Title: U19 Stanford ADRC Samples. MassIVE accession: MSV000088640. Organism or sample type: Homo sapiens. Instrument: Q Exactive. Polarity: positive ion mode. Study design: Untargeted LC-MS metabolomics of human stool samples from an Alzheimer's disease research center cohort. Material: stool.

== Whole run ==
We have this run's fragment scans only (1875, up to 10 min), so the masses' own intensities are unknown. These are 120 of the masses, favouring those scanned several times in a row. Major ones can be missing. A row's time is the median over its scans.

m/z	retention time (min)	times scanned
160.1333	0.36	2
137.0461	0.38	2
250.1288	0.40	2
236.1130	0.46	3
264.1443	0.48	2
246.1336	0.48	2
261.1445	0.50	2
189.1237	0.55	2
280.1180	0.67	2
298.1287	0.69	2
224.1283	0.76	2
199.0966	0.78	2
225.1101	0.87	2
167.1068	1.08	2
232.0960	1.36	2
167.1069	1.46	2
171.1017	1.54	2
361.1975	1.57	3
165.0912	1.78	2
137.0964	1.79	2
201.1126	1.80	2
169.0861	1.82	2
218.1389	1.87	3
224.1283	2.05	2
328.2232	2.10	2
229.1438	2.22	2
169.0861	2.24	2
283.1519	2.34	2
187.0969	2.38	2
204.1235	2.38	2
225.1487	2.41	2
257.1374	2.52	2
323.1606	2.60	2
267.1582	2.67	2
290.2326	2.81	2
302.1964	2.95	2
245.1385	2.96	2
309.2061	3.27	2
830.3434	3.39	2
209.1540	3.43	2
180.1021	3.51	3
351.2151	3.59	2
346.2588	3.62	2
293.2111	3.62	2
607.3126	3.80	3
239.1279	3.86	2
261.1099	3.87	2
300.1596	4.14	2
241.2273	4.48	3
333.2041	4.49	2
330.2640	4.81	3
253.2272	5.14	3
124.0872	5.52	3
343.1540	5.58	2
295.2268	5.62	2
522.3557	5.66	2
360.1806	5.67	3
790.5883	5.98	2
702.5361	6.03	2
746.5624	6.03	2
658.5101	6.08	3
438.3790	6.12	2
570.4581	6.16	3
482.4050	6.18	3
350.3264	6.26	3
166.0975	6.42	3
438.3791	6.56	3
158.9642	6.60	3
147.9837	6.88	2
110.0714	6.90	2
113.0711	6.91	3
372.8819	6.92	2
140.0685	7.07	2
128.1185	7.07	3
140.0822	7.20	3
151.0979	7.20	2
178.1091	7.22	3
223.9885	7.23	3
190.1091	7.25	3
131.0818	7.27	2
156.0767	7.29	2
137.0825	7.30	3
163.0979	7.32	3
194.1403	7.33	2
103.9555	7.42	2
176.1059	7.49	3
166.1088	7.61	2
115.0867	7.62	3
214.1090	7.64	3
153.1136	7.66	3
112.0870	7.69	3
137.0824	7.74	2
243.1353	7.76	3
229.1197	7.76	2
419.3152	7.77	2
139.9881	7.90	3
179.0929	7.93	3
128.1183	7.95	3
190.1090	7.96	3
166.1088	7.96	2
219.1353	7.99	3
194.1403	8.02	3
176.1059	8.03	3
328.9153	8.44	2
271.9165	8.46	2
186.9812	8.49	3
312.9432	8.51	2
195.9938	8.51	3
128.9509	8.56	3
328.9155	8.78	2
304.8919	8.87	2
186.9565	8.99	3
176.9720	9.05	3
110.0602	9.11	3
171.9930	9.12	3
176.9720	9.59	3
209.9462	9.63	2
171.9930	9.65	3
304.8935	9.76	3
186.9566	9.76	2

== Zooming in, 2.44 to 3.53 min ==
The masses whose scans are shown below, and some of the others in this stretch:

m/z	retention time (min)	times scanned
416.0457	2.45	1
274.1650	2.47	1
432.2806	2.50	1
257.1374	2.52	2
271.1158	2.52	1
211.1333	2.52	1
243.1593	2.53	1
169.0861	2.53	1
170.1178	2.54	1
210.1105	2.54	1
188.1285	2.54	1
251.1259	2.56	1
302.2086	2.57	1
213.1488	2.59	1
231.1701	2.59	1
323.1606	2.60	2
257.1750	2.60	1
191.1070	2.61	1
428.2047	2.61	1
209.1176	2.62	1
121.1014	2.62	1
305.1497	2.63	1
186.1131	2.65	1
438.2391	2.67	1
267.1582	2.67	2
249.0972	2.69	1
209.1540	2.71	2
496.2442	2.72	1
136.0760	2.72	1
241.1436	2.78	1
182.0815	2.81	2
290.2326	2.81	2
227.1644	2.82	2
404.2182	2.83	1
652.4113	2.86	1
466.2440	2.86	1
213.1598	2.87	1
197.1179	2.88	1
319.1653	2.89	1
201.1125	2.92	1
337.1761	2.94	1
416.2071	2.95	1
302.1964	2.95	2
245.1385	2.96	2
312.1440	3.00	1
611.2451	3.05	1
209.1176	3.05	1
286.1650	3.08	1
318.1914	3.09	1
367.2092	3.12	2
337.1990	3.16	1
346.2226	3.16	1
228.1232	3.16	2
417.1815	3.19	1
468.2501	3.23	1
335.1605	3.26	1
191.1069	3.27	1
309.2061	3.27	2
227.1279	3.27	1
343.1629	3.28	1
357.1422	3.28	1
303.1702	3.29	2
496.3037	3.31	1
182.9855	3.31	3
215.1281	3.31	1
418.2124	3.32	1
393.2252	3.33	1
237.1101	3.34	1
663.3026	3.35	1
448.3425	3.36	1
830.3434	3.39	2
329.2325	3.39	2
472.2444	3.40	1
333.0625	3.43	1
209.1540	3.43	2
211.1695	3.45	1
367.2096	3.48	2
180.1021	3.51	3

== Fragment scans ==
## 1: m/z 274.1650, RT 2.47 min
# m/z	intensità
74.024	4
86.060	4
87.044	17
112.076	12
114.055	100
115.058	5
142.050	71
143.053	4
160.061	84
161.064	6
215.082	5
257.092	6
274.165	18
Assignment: Ion C13H24NO5+, likely [M+H]+ of C13H23NO5; structure open. Likely class: Carboxylic acids and derivatives.
Peak assignments: m/z 74.024 C2H4NO2+; m/z 86.060 C4H8NO+ loss of C9H16O4; m/z 87.044 C4H7O2+ loss of C9H17NO3; m/z 112.076 C6H10NO+ loss of C7H14O4; m/z 114.055 C5H8NO2+ loss of C8H16O3; m/z 142.050 C6H8NO3+ loss of C7H16O2; m/z 160.061 C6H10NO4+ loss of C7H14O; m/z 274.165 precursor
Possible structures for C13H23NO5 [M+H]+ (probability): CCCCCC(=O)CC(NCCCC(=O)O)C(=O)O (in silico), p=0.21; not listed, p=0.79

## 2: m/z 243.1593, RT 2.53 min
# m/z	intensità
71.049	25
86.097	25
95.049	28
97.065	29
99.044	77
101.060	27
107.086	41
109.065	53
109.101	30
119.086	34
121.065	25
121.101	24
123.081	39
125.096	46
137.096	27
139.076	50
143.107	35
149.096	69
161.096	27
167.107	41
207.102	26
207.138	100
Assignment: Formula C13H22O4 ([M+H]+), rings plus double bonds: 3. No structure assigned.
Peak assignments: m/z 71.049 C4H7O+ loss of C9H16O3; m/z 95.049 C6H7O+ loss of C7H16O3; m/z 97.065 C6H9O+ loss of C7H14O3; m/z 99.044 C5H7O2+ loss of C8H16O2; m/z 101.060 C5H9O2+ loss of C8H14O2; m/z 107.086 C8H11+ loss of C5H12O4; m/z 109.065 C7H9O+ loss of C6H14O3; m/z 109.101 C8H13+ loss of C5H10O4; m/z 119.086 C9H11+; m/z 121.065 C8H9O+; m/z 121.101 C9H13+ loss of C4H10O4; m/z 123.081 C8H11O+ loss of C5H12O3; m/z 125.096 C8H13O+ loss of C5H10O3; m/z 137.096 C9H13O+ loss of C4H10O3; m/z 139.076 C8H11O2+ loss of C5H12O2; m/z 143.107 C8H15O2+ loss of C5H8O2; m/z 149.096 C10H13O+; m/z 161.096 C11H13O+; m/z 167.107 C10H15O2+ loss of C3H8O2; m/z 207.138 C13H19O2+ loss of 2 H2O

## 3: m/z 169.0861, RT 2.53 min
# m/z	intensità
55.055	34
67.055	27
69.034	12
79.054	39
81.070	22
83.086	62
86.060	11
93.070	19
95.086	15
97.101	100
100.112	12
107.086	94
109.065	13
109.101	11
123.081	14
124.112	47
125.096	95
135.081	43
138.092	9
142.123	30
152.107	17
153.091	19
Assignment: Ion formula C9H13O3+; adduct and structure open.
Peak assignments: m/z 55.055 C4H7+ loss of C5H6O3; m/z 67.055 C5H7+ loss of C4H6O3; m/z 69.034 C4H5O+ loss of C5H8O2; m/z 79.054 C6H7+ loss of C3H6O3; m/z 81.070 C6H9+ loss of C3H4O3; m/z 83.086 C6H11+ loss of C3H2O3; m/z 93.070 C7H9+ loss of C2H4O3; m/z 95.086 C7H11+ loss of C2H2O3; m/z 97.101 C7H13+ loss of C2O3; m/z 107.086 C8H11+ loss of CH2O3; m/z 109.065 C7H9O+ loss of C2H4O2; m/z 123.081 C8H11O+ loss of CH2O2; m/z 125.096 C8H13O+ loss of CO2

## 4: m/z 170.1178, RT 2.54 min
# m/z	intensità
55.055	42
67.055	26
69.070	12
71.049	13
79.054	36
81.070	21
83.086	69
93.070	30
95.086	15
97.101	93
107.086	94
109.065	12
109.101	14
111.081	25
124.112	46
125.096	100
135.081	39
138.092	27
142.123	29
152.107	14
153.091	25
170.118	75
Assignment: Ion formula C9H16NO2+; adduct and structure open.
Peak assignments: m/z 55.055 C4H7+ loss of C5H9NO2; m/z 67.055 C5H7+ loss of C4H9NO2; m/z 69.070 C5H9+ loss of C4H7NO2; m/z 71.049 C4H7O+ loss of C5H9NO; m/z 79.054 C6H7+ loss of C3H9NO2; m/z 81.070 C6H9+ loss of C3H7NO2; m/z 83.086 C6H11+ loss of C3H5NO2; m/z 93.070 C7H9+ loss of C2H7NO2; m/z 95.086 C7H11+ loss of C2H5NO2; m/z 97.101 C7H13+ loss of C2H3NO2; m/z 107.086 C8H11+ loss of CH5NO2; m/z 109.065 C7H9O+ loss of C2H7NO; m/z 109.101 C8H13+ loss of CH3NO2; m/z 111.081 C7H11O+ loss of C2H5NO; m/z 124.112 C8H14N+ loss of CH2O2; m/z 125.096 C8H13O+ loss of CH3NO; m/z 135.081 C9H11O+ loss of H2O + NH3; m/z 138.092 C8H12NO+ loss of CH4O; m/z 142.123 C8H16NO+ loss of CO; m/z 152.107 C9H14NO+ loss of H2O; m/z 153.091 C9H13O2+ loss of NH3; m/z 170.118 precursor

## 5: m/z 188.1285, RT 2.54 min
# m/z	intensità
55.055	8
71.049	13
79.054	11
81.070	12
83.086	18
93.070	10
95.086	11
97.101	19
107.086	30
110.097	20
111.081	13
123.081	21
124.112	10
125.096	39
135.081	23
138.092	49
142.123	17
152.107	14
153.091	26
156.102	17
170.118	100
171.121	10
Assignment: Ion C9H18NO3+, likely [M+H]+ of C9H17NO3; structure open.
Peak assignments: m/z 55.055 C4H7+ loss of C5H11NO3; m/z 71.049 C4H7O+ loss of C5H11NO2; m/z 79.054 C6H7+; m/z 81.070 C6H9+ loss of C3H9NO3; m/z 83.086 C6H11+ loss of C3H7NO3; m/z 93.070 C7H9+; m/z 95.086 C7H11+ loss of C2H7NO3; m/z 97.101 C7H13+ loss of C2H5NO3; m/z 107.086 C8H11+; m/z 110.097 C7H12N+ loss of C2H6O3; m/z 111.081 C7H11O+ loss of C2H7NO2; m/z 123.081 C8H11O+; m/z 124.112 C8H14N+ loss of CH2O2 + H2O; m/z 125.096 C8H13O+ loss of CH5NO2; m/z 135.081 C9H11O+ loss of 2 H2O + NH3; m/z 138.092 C8H12NO+; m/z 142.123 C8H16NO+ loss of CH2O2; m/z 152.107 C9H14NO+ loss of 2 H2O; m/z 153.091 C9H13O2+ loss of H2O + NH3; m/z 156.102 C8H14NO2+ loss of CH4O; m/z 170.118 C9H16NO2+ loss of H2O
Possible structures for C9H17NO3 [M+H]+ (probability): 9-amino-9-oxononanoic acid, NC(=O)CCCCCCCC(=O)O, p=0.41; not listed, p=0.59

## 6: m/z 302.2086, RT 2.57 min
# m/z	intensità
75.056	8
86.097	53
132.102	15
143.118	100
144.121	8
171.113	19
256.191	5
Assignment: Ion C14H28N3O4+, likely [M+H]+ of C14H27N3O4; structure open.
Peak assignments: m/z 75.056 C2H7N2O+; m/z 86.097 C5H12N+; m/z 132.102 C6H14NO2+ loss of C8H14N2O2; m/z 143.118 C7H15N2O+ loss of C7H13NO3; m/z 171.113 C8H15N2O2+ loss of C6H13NO2
Possible structures for C14H27N3O4 [M+H]+ (probability): Gly-Ile-Ile, CCC(C)C(NC(=O)C(NC(=O)CN)C(C)CC)C(=O)O, p=0.17; Gly-Leu-Ile, CCC(C)C(NC(=O)C(CC(C)C)NC(=O)CN)C(=O)O, p=0.05; Gly-Ile-Leu, CCC(C)C(NC(=O)CN)C(=O)NC(CC(C)C)C(=O)O, p=0.04; not listed, p=0.74

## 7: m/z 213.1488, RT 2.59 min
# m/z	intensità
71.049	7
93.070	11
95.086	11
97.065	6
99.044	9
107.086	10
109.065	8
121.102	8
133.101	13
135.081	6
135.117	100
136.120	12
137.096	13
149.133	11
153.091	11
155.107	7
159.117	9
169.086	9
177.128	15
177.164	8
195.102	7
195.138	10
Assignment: Ion formula C12H21O3+; adduct and structure open.
Peak assignments: m/z 71.049 C4H7O+ loss of C8H14O2; m/z 93.070 C7H9+ loss of C5H12O3; m/z 95.086 C7H11+ loss of C5H10O3; m/z 97.065 C6H9O+ loss of C6H12O2; m/z 99.044 C5H7O2+ loss of C7H14O; m/z 107.086 C8H11+ loss of C4H10O3; m/z 109.065 C7H9O+ loss of C5H12O2; m/z 121.102 C9H13+ loss of C3H8O3; m/z 133.101 C10H13+; m/z 135.081 C9H11O+; m/z 135.117 C10H15+ loss of C2H6O3; m/z 137.096 C9H13O+ loss of C3H8O2; m/z 149.133 C11H17+ loss of CH2O2 + H2O; m/z 153.091 C9H13O2+ loss of C3H8O; m/z 155.107 C9H15O2+ loss of C3H6O; m/z 159.117 C12H15+ loss of 3 H2O; m/z 169.086 C9H13O3+ loss of C3H8; m/z 177.128 C12H17O+ loss of 2 H2O; m/z 195.138 C12H19O2+ loss of H2O

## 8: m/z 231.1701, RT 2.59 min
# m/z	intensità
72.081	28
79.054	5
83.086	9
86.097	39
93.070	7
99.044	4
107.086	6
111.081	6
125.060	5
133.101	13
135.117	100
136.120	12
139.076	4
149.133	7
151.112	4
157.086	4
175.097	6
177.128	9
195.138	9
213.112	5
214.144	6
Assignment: Ion C11H23N2O3+, likely [M+H]+ of C11H22N2O3; structure open.
Peak assignments: m/z 72.081 C4H10N+ loss of C7H13NO3; m/z 79.054 C6H7+; m/z 83.086 C6H11+ loss of C5H12N2O3; m/z 86.097 C5H12N+ loss of C6H11NO3; m/z 93.070 C7H9+; m/z 99.044 C5H7O2+ loss of C6H16N2O; m/z 107.086 C8H11+; m/z 111.081 C7H11O+ loss of C4H12N2O2; m/z 125.060 C7H9O2+; m/z 133.101 C10H13+; m/z 135.117 C10H15+; m/z 139.076 C8H11O2+; m/z 151.112 C10H15O+; m/z 157.086 C8H13O3+ loss of C3H10N2; m/z 214.144 C11H20NO3+ loss of NH3

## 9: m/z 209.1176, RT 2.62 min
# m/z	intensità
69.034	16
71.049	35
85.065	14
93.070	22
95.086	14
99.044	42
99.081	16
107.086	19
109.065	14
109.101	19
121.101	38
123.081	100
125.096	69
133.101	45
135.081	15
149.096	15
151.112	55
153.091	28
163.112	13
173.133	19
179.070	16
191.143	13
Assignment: Ion formula C12H17O3+; adduct and structure open.
Peak assignments: m/z 69.034 C4H5O+ loss of C8H12O2; m/z 71.049 C4H7O+ loss of C8H10O2; m/z 85.065 C5H9O+ loss of C7H8O2; m/z 93.070 C7H9+ loss of C5H8O3; m/z 95.086 C7H11+ loss of C5H6O3; m/z 99.044 C5H7O2+ loss of C7H10O; m/z 99.081 C6H11O+ loss of C6H6O2; m/z 107.086 C8H11+ loss of C4H6O3; m/z 109.065 C7H9O+ loss of C5H8O2; m/z 109.101 C8H13+ loss of C4H4O3; m/z 121.101 C9H13+ loss of C3H4O3; m/z 123.081 C8H11O+ loss of C4H6O2; m/z 125.096 C8H13O+ loss of C4H4O2; m/z 133.101 C10H13+ loss of C2H4O3; m/z 135.081 C9H11O+ loss of C3H6O2; m/z 149.096 C10H13O+ loss of C2H4O2; m/z 151.112 C10H15O+ loss of C2H2O2; m/z 153.091 C9H13O2+ loss of C3H4O; m/z 163.112 C11H15O+ loss of CH2O2; m/z 179.070 C10H11O3+ loss of C2H6

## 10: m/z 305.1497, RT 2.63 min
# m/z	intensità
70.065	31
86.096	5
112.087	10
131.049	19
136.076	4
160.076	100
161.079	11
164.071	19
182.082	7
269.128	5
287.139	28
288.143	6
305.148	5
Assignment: Ion C16H21N2O4+, likely [M+H]+ of C16H20N2O4; structure open. Likely class: Indoles and derivatives.
Peak assignments: m/z 70.065 C4H8N+; m/z 86.096 C5H12N+; m/z 131.049 C9H7O+ loss of C7H14N2O3; m/z 136.076 C8H10NO+ loss of C8H11NO3; m/z 160.076 C10H10NO+ loss of C6H11NO3; m/z 164.071 C9H10NO2+ loss of C7H11NO2; m/z 182.082 C9H12NO3+ loss of C7H9NO; m/z 269.128 C16H17N2O2+ loss of 2 H2O; m/z 287.139 C16H19N2O3+ loss of H2O; m/z 305.148 precursor
Possible structures for C16H20N2O4 [M+H]+ (probability): O=C(O)CCCCC(=O)NCCc1c[nH]c2ccc(O)cc12 (in silico), p=0.20; not listed, p=0.80

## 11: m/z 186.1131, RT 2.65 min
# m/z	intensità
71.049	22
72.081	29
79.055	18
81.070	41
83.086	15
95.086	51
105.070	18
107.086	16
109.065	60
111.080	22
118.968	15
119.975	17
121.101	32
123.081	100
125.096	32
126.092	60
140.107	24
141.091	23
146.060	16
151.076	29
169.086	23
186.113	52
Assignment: Ion formula C9H16NO3+; adduct and structure open.
Peak assignments: m/z 71.049 C4H7O+ loss of C5H9NO2; m/z 79.055 C6H7+ loss of C3H9NO3; m/z 81.070 C6H9+ loss of C3H7NO3; m/z 83.086 C6H11+ loss of C3H5NO3; m/z 95.086 C7H11+ loss of C2H5NO3; m/z 105.070 C8H9+; m/z 107.086 C8H11+ loss of CH5NO3; m/z 109.065 C7H9O+ loss of C2H7NO2; m/z 111.080 C7H11O+ loss of C2H5NO2; m/z 123.081 C8H11O+ loss of CH5NO2; m/z 125.096 C8H13O+ loss of CH3NO2; m/z 141.091 C8H13O2+ loss of CH3NO; m/z 151.076 C9H11O2+ loss of H2O + NH3; m/z 169.086 C9H13O3+ loss of NH3; m/z 186.113 precursor

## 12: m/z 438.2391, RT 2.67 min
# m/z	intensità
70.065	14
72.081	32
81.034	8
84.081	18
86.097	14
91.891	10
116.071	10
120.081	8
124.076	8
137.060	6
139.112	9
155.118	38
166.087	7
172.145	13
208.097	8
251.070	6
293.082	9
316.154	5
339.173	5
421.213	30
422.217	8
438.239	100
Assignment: Tentatively Lunarine, O=C1CCC23C=CC(=O)NCCCCNCCCNC(=O)C=Cc4ccc(c2c4)OC3C1 (C25H31N3O4, [M+H]+).
Peak assignments: m/z 70.065 C4H8N+; m/z 72.081 C4H10N+; m/z 81.034 C5H5O+; m/z 84.081 C5H10N+; m/z 86.097 C5H12N+; m/z 116.071 C5H10NO2+; m/z 120.081 C8H10N+; m/z 124.076 C7H10NO+; m/z 137.060 C8H9O2+; m/z 139.112 C9H15O+; m/z 155.118 C8H15N2O+; m/z 166.087 C9H12NO2+; m/z 172.145 C8H18N3O+; m/z 208.097 C11H14NO3+; m/z 251.070 C16H11O3+ loss of C9H21N3O; m/z 293.082 C18H13O4+ loss of C7H19N3; m/z 316.154 C18H22NO4+ loss of C7H10N2; m/z 339.173 C20H23N2O3+ loss of C5H9NO; m/z 421.213 C25H29N2O4+ loss of NH3; m/z 438.239 precursor
Possible structures for C25H31N3O4 [M+H]+ (probability): Lunarine, O=C1CCC23C=CC(=O)NCCCCNCCCNC(=O)C=Cc4ccc(c2c4)OC3C1, p=0.52; O=C1CCC23C=CC(=O)NCCCNCCCCNC(=O)C=Cc4ccc(c2c4)OC3C1, p=0.20; not listed, p=0.28

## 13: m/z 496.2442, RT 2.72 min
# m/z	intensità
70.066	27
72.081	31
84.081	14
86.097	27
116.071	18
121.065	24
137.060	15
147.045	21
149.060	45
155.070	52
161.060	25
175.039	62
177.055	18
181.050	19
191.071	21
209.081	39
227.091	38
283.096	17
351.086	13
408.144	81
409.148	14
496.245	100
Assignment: Ion C27H34N3O6+, likely [M+H]+ of C27H33N3O6; structure open. This scan alone may not settle the call.
Peak assignments: m/z 70.066 C4H8N+; m/z 72.081 C4H10N+; m/z 84.081 C5H10N+; m/z 86.097 C5H12N+; m/z 116.071 C5H10NO2+; m/z 121.065 C8H9O+; m/z 137.060 C8H9O2+; m/z 147.045 C9H7O2+; m/z 149.060 C9H9O2+; m/z 155.070 C8H11O3+; m/z 161.060 C10H9O2+; m/z 175.039 C10H7O3+; m/z 177.055 C10H9O3+; m/z 181.050 C9H9O4+; m/z 191.071 C11H11O3+; m/z 209.081 C11H13O4+; m/z 227.091 C11H15O5+; m/z 283.096 C17H15O4+; m/z 351.086 C20H15O6+ loss of C7H19N3; m/z 408.144 C23H22NO6+ loss of C4H12N2; m/z 496.245 precursor
Possible structures for C27H33N3O6 [M+H]+ (probability): COc1ccc2cc1Oc1cc(cc(OC)c1O)C=CC(=O)NCCCCNCCCNC(=O)C=C2, p=0.06; COc1cc2ccc1Oc1cc(cc(OC)c1O)C=CC(=O)NCCCCNCCCNC(=O)C=C2 (in silico), p=0.04; COc1c2ccc(c1OC)Oc1cc(ccc1O)C=CC(=O)NCCCNCCCCNC(=O)C=C2, p=0.03; not listed, p=0.87

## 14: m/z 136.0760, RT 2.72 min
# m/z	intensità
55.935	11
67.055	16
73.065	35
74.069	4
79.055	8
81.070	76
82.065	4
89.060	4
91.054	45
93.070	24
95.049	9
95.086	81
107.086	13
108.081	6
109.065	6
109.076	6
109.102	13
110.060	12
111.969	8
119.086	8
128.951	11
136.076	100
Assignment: Ion formula C8H10NO+; adduct and structure open.
Peak assignments: m/z 67.055 C5H7+ loss of C3H3NO; m/z 79.055 C6H7+ loss of C2H3NO; m/z 81.070 C6H9+ loss of C2HNO; m/z 82.065 C5H8N+ loss of C3H2O; m/z 91.054 C7H7+ loss of CH3NO; m/z 93.070 C7H9+ loss of HNCO; m/z 95.049 C6H7O+ loss of C2H3N; m/z 108.081 C7H10N+ loss of CO; m/z 109.065 C7H9O+ loss of HCN; m/z 110.060 C6H8NO+ loss of C2H2; m/z 136.076 precursor

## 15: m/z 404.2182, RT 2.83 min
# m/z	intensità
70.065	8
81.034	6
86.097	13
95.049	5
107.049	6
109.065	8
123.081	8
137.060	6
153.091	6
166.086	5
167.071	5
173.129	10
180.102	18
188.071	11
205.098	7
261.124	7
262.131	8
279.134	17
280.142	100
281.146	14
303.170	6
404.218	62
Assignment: Low-mass fragments fit 173.129 C8H17N2O2+, 107.049 C7H7O+, 86.097 C5H12N+, 81.034 C5H5O+, 70.065 C4H8N+. Formula candidates: C21H30N3O5+, score 0.44. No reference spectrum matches.

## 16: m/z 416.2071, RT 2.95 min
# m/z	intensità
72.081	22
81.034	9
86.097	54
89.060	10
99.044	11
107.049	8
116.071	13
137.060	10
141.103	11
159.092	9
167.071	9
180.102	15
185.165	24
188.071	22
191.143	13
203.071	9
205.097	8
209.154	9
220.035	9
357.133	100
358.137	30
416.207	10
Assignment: Mass differences fit C3H9N to 357.133. Low-mass fragments fit 159.092 C10H11N2+, 141.103 C7H13N2O+, 116.071 C5H10NO2+, 107.049 C7H7O+, 99.044 C5H7O2+, 89.060 C4H9O2+, 86.097 C5H12N+, 81.034 C5H5O+, 72.081 C4H10N+. Often a marker: 86.097 (leucine or isoleucine immonium); isomers are possible. Formula: undetermined. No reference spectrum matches.

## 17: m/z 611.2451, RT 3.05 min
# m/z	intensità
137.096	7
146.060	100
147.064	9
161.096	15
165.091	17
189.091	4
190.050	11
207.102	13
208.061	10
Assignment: Ion C28H39N2O13+, likely [M+NH4]+ of C28H35NO13; structure open.
Peak assignments: m/z 137.096 C9H13O+; m/z 146.060 C9H8NO+; m/z 161.096 C11H13O+; m/z 165.091 C10H13O2+; m/z 189.091 C12H13O2+; m/z 190.050 C10H8NO3+; m/z 207.102 C12H15O3+; m/z 208.061 C10H10NO4+
Possible structures for C28H35NO13 [M+NH4]+ (probability): CC(=CC=CCC(C)C(O)CC(=O)O)C(=O)OCC1OC(OC2(C(=O)O)CC(=O)Nc3ccccc32)C(O)C(O)C1O, p=0.41; not listed, p=0.59

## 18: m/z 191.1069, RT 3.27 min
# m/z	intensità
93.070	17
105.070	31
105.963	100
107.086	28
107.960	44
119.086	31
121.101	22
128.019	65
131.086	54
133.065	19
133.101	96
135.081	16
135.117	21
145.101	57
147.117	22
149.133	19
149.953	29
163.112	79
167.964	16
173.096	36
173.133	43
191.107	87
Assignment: Ion formula C12H15O2+; adduct and structure open.
Peak assignments: m/z 93.070 C7H9+ loss of C5H6O2; m/z 105.070 C8H9+ loss of C4H6O2; m/z 107.086 C8H11+ loss of C4H4O2; m/z 119.086 C9H11+ loss of C3H4O2; m/z 121.101 C9H13+ loss of C3H2O2; m/z 131.086 C10H11+ loss of C2H4O2; m/z 133.065 C9H9O+ loss of C3H6O; m/z 133.101 C10H13+ loss of C2H2O2; m/z 135.081 C9H11O+ loss of C3H4O; m/z 135.117 C10H15+ loss of C2O2; m/z 145.101 C11H13+ loss of CH2O2; m/z 147.117 C11H15+ loss of CO2; m/z 163.112 C11H15O+ loss of CO; m/z 173.096 C12H13O+ loss of H2O; m/z 191.107 precursor

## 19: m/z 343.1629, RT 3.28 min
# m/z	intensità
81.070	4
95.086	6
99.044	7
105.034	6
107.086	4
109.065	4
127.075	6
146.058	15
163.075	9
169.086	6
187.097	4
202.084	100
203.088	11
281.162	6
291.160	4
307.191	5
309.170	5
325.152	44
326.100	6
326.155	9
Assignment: Ion C17H24N2NaO4+, likely [M+Na]+ of C17H24N2O4; structure open.
Peak assignments: m/z 81.070 C6H9+; m/z 95.086 C7H11+; m/z 99.044 C5H7O2+; m/z 105.034 C7H5O+; m/z 107.086 C8H11+; m/z 109.065 C7H9O+; m/z 127.075 C7H11O2+; m/z 146.058 C7H9NNaO+ loss of C10H15NO3; m/z 163.075 C10H11O2+ loss of C7H13N2NaO2; m/z 169.086 C9H13O3+ loss of C8H11N2NaO; m/z 187.097 C9H15O4+ loss of C8H9N2Na; m/z 202.084 C10H13NNaO2+ loss of C7H11NO2; m/z 281.162 C16H22N2NaO+ loss of CH2O3; m/z 291.160 C17H23O4+ loss of HN2Na; m/z 325.152 C17H22N2NaO3+ loss of H2O

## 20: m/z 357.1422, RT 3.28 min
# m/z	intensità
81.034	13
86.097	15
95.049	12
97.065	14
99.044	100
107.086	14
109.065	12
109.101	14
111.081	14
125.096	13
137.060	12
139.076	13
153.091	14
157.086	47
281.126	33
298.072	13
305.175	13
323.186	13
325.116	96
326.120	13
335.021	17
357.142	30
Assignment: Ion C17H22N2NaO5+, likely [M+Na]+ of C17H22N2O5; structure open. This ion alone may not settle the call.
Peak assignments: m/z 81.034 C5H5O+; m/z 86.097 C5H12N+; m/z 95.049 C6H7O+; m/z 97.065 C6H9O+; m/z 99.044 C5H7O2+; m/z 107.086 C8H11+; m/z 109.065 C7H9O+; m/z 109.101 C8H13+; m/z 111.081 C7H11O+; m/z 125.096 C8H13O+; m/z 137.060 C8H9O2+; m/z 139.076 C8H11O2+; m/z 153.091 C9H13O2+; m/z 157.086 C8H13O3+; m/z 281.126 C15H18N2NaO2+ loss of C2H4O3; m/z 325.116 C16H18N2NaO4+ loss of CH4O; m/z 357.142 precursor

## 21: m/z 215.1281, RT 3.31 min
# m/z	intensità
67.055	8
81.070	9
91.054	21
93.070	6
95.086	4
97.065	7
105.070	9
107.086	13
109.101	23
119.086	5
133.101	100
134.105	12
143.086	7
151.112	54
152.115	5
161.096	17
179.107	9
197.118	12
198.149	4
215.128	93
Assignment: A weak lead: FA 11:2;O2, C11H18O4, [M+H]+.
Peak assignments: m/z 67.055 C5H7+ loss of C6H12O4; m/z 81.070 C6H9+ loss of C5H10O4; m/z 91.054 C7H7+; m/z 93.070 C7H9+ loss of C4H10O4; m/z 95.086 C7H11+ loss of C4H8O4; m/z 97.065 C6H9O+ loss of C5H10O3; m/z 105.070 C8H9+; m/z 107.086 C8H11+ loss of C3H8O4; m/z 109.101 C8H13+ loss of C3H6O4; m/z 119.086 C9H11+; m/z 133.101 C10H13+; m/z 143.086 C11H11+; m/z 151.112 C10H15O+ loss of CH2O2 + H2O; m/z 161.096 C11H13O+ loss of 3 H2O; m/z 179.107 C11H15O2+ loss of 2 H2O; m/z 197.118 C11H17O3+ loss of H2O; m/z 215.128 precursor

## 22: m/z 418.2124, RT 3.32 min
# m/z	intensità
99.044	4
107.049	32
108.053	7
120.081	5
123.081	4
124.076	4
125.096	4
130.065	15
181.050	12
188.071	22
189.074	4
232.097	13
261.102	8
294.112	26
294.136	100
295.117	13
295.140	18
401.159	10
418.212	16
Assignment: Low-mass fragments fit 130.065 C9H8N+, 120.081 C8H10N+, 107.049 C7H7O+. Often a marker: 130.065 (indole methylene); isomers are possible. Formula: undetermined. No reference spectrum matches.

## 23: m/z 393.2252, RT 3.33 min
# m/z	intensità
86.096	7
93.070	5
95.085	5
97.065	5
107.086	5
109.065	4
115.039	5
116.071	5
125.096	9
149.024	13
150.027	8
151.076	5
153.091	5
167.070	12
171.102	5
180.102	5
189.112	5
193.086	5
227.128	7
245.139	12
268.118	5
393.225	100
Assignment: Low-mass fragments fit 171.102 C9H15O3+, 125.096 C8H13O+, 116.071 C5H10NO2+, 115.039 C5H7O3+, 109.065 C7H9O+, 107.086 C8H11+, 95.085 C7H11+, 93.070 C7H9+, 86.096 C5H12N+. Often a marker: 86.096 (leucine or isoleucine immonium); isomers are possible. Formula: undetermined. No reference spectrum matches.

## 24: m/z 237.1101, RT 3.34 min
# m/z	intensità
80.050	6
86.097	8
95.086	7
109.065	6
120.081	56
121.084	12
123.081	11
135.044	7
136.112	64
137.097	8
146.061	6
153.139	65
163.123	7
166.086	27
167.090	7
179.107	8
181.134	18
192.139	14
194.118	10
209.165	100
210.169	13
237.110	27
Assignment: Appears at about the same time as scan 21, and the two masses fit one molecule, C11H18O4, as [M+H]+ there and [M+Na]+ here. From this scan alone: Low-mass fragments fit 163.123 C10H15N2+, 137.097 C9H13O+, 120.081 C8H10N+, 109.065 C7H9O+, 95.086 C7H11+, 86.097 C5H12N+, 80.050 C5H6N+. Often a marker: 120.081 (phenylalanine immonium); isomers are possible. Formula: undetermined. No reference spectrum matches.

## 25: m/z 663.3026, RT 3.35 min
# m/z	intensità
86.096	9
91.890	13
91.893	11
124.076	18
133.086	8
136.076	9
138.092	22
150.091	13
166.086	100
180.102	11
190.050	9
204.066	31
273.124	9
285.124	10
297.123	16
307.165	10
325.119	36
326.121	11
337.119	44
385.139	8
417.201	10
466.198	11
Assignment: Ion C35H43N4O9+, likely [M+H]+ of C35H42N4O9; structure open.
Peak assignments: m/z 86.096 C5H12N+; m/z 124.076 C7H10NO+; m/z 136.076 C8H10NO+; m/z 138.092 C8H12NO+; m/z 150.091 C9H12NO+; m/z 166.086 C9H12NO2+; m/z 180.102 C10H14NO2+; m/z 190.050 C10H8NO3+; m/z 204.066 C11H10NO3+; m/z 273.124 C15H17N2O3+; m/z 285.124 C16H17N2O3+; m/z 297.123 C17H17N2O3+; m/z 307.165 C16H23N2O4+; m/z 325.119 C18H17N2O4+; m/z 337.119 C19H17N2O4+; m/z 385.139 C20H21N2O6+; m/z 417.201 C22H29N2O6+; m/z 466.198 C25H28N3O6+ loss of C10H15NO3
Possible structures for C35H42N4O9 [M+H]+ (probability): COC(=O)C1C(=O)c2c([nH]c(Cc3[nH]c(C=O)c(C)c3CCO)c2C)C1c1[nH]c(CC2NC(=O)C(CCO)=C2C)c(C)c1CCC(=O)O (in silico), p=0.13; CC(=O)CCc1c(C2c3[nH]c(Cc4[nH]c(C=O)c(C)c4CCO)c(C)c3C(=O)C2C(=O)O)[nH]c(CC2NC(=O)C(C(O)CO)=C2C)c1C, p=0.03; not listed, p=0.84

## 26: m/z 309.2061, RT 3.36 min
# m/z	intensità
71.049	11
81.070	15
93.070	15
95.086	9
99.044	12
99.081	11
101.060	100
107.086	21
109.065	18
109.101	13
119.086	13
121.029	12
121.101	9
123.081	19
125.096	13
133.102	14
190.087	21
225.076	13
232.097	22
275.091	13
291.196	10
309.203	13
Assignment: Ion formula C18H29O4+; adduct and structure open. This scan alone may not settle the call.
Peak assignments: m/z 71.049 C4H7O+; m/z 81.070 C6H9+; m/z 93.070 C7H9+; m/z 95.086 C7H11+; m/z 99.044 C5H7O2+; m/z 99.081 C6H11O+; m/z 101.060 C5H9O2+; m/z 107.086 C8H11+; m/z 109.065 C7H9O+; m/z 109.101 C8H13+; m/z 119.086 C9H11+ loss of C9H18O4; m/z 121.029 C7H5O2+ loss of C11H24O2; m/z 121.101 C9H13+ loss of C9H16O4; m/z 123.081 C8H11O+ loss of C10H18O3; m/z 125.096 C8H13O+ loss of C10H16O3; m/z 133.102 C10H13+ loss of C8H16O4; m/z 291.196 C18H27O3+ loss of H2O; m/z 309.203 precursor

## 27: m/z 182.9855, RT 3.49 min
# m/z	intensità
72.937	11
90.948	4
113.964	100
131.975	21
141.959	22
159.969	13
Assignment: Likely inorganic or metal-containing ion.

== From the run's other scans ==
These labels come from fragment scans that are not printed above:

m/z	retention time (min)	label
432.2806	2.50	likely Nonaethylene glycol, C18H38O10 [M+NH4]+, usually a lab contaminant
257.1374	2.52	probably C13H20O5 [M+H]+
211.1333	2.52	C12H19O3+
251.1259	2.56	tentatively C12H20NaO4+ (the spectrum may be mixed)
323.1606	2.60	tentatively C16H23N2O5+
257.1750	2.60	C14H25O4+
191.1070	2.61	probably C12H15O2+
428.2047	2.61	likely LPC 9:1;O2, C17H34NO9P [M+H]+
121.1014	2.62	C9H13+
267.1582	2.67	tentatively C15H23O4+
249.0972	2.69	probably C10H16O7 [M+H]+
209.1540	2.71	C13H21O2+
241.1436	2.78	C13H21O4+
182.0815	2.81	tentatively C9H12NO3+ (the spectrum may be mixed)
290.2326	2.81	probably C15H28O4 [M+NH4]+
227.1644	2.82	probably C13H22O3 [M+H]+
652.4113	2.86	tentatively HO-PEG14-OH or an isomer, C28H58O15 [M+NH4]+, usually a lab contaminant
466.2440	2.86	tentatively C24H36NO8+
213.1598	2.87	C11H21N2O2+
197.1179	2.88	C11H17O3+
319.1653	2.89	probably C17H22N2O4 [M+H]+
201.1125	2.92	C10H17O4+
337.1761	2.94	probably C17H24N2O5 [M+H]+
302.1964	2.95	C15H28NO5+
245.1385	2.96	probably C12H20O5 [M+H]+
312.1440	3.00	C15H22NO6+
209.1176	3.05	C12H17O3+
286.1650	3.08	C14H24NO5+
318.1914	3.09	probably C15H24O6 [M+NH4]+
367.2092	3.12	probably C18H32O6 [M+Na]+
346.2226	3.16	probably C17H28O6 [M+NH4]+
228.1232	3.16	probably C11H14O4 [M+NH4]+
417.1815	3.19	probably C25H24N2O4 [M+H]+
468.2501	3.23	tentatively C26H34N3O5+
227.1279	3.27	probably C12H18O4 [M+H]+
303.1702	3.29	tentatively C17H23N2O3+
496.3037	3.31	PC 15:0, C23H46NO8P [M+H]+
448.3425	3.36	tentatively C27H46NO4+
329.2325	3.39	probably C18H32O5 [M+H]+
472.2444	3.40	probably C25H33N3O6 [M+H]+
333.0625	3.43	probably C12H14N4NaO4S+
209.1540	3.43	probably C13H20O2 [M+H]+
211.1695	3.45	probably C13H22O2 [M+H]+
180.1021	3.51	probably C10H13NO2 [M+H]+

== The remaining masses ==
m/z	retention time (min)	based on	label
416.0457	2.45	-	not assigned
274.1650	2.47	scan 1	probably C13H23NO5 [M+H]+
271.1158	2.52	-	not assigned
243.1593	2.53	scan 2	probably C13H22O4 [M+H]+
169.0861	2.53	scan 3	C9H13O3+
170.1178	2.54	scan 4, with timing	probably [M+H-H2O]+ of the molecule that gives 188.1285 (C9H17NO3)
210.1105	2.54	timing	probably [M+Na]+ of the molecule that gives 188.1285 (C9H17NO3)
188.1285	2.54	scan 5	probably C9H17NO3 [M+H]+
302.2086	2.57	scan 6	probably C14H27N3O4 [M+H]+
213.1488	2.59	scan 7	C12H21O3+
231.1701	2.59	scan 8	probably C11H22N2O3 [M+H]+
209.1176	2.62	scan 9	C12H17O3+
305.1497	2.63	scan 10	probably C16H20N2O4 [M+H]+
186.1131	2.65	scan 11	C9H16NO3+
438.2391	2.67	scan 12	tentatively Lunarine, C25H31N3O4 [M+H]+
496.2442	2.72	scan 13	probably C27H33N3O6 [M+H]+
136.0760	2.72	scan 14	C8H10NO+
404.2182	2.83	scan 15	not assigned
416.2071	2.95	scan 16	not assigned
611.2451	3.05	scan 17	probably C28H35NO13 [M+NH4]+
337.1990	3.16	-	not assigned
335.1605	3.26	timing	probably [M+H]+ of the molecule that gives 357.1422 (C17H22N2O5)
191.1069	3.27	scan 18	C12H15O2+
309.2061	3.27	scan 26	probably C18H29O4+
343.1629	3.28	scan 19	probably C17H24N2O4 [M+Na]+
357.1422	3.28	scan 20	probably C17H22N2O5 [M+Na]+
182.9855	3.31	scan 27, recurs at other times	probably an inorganic or metal-containing ion (perhaps background, or a peak's tail)
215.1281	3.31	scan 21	tentatively FA 11:2;O2, C11H18O4 [M+H]+
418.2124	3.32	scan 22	not assigned
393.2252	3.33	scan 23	not assigned
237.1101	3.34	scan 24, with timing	probably [M+Na]+ of the molecule that gives 215.1281 (tentatively FA 11:2;O2)
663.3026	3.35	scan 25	probably C35H42N4O9 [M+H]+
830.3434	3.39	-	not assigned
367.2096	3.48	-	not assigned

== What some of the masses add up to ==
- At 2.54 min, 3 masses probably come from one molecule, C9H17NO3: 188.1285 [M+H]+, 210.1105 [M+Na]+ and 170.1178 [M+H-H2O]+.
- At 3.28 min, 2 masses probably come from one molecule, C17H22N2O5: 357.1422 [M+Na]+ and 335.1605 [M+H]+.
- At 3.31 min, 2 masses probably come from one molecule, tentatively FA 11:2;O2 (C11H18O4): 215.1281 [M+H]+ and 237.1101 [M+Na]+.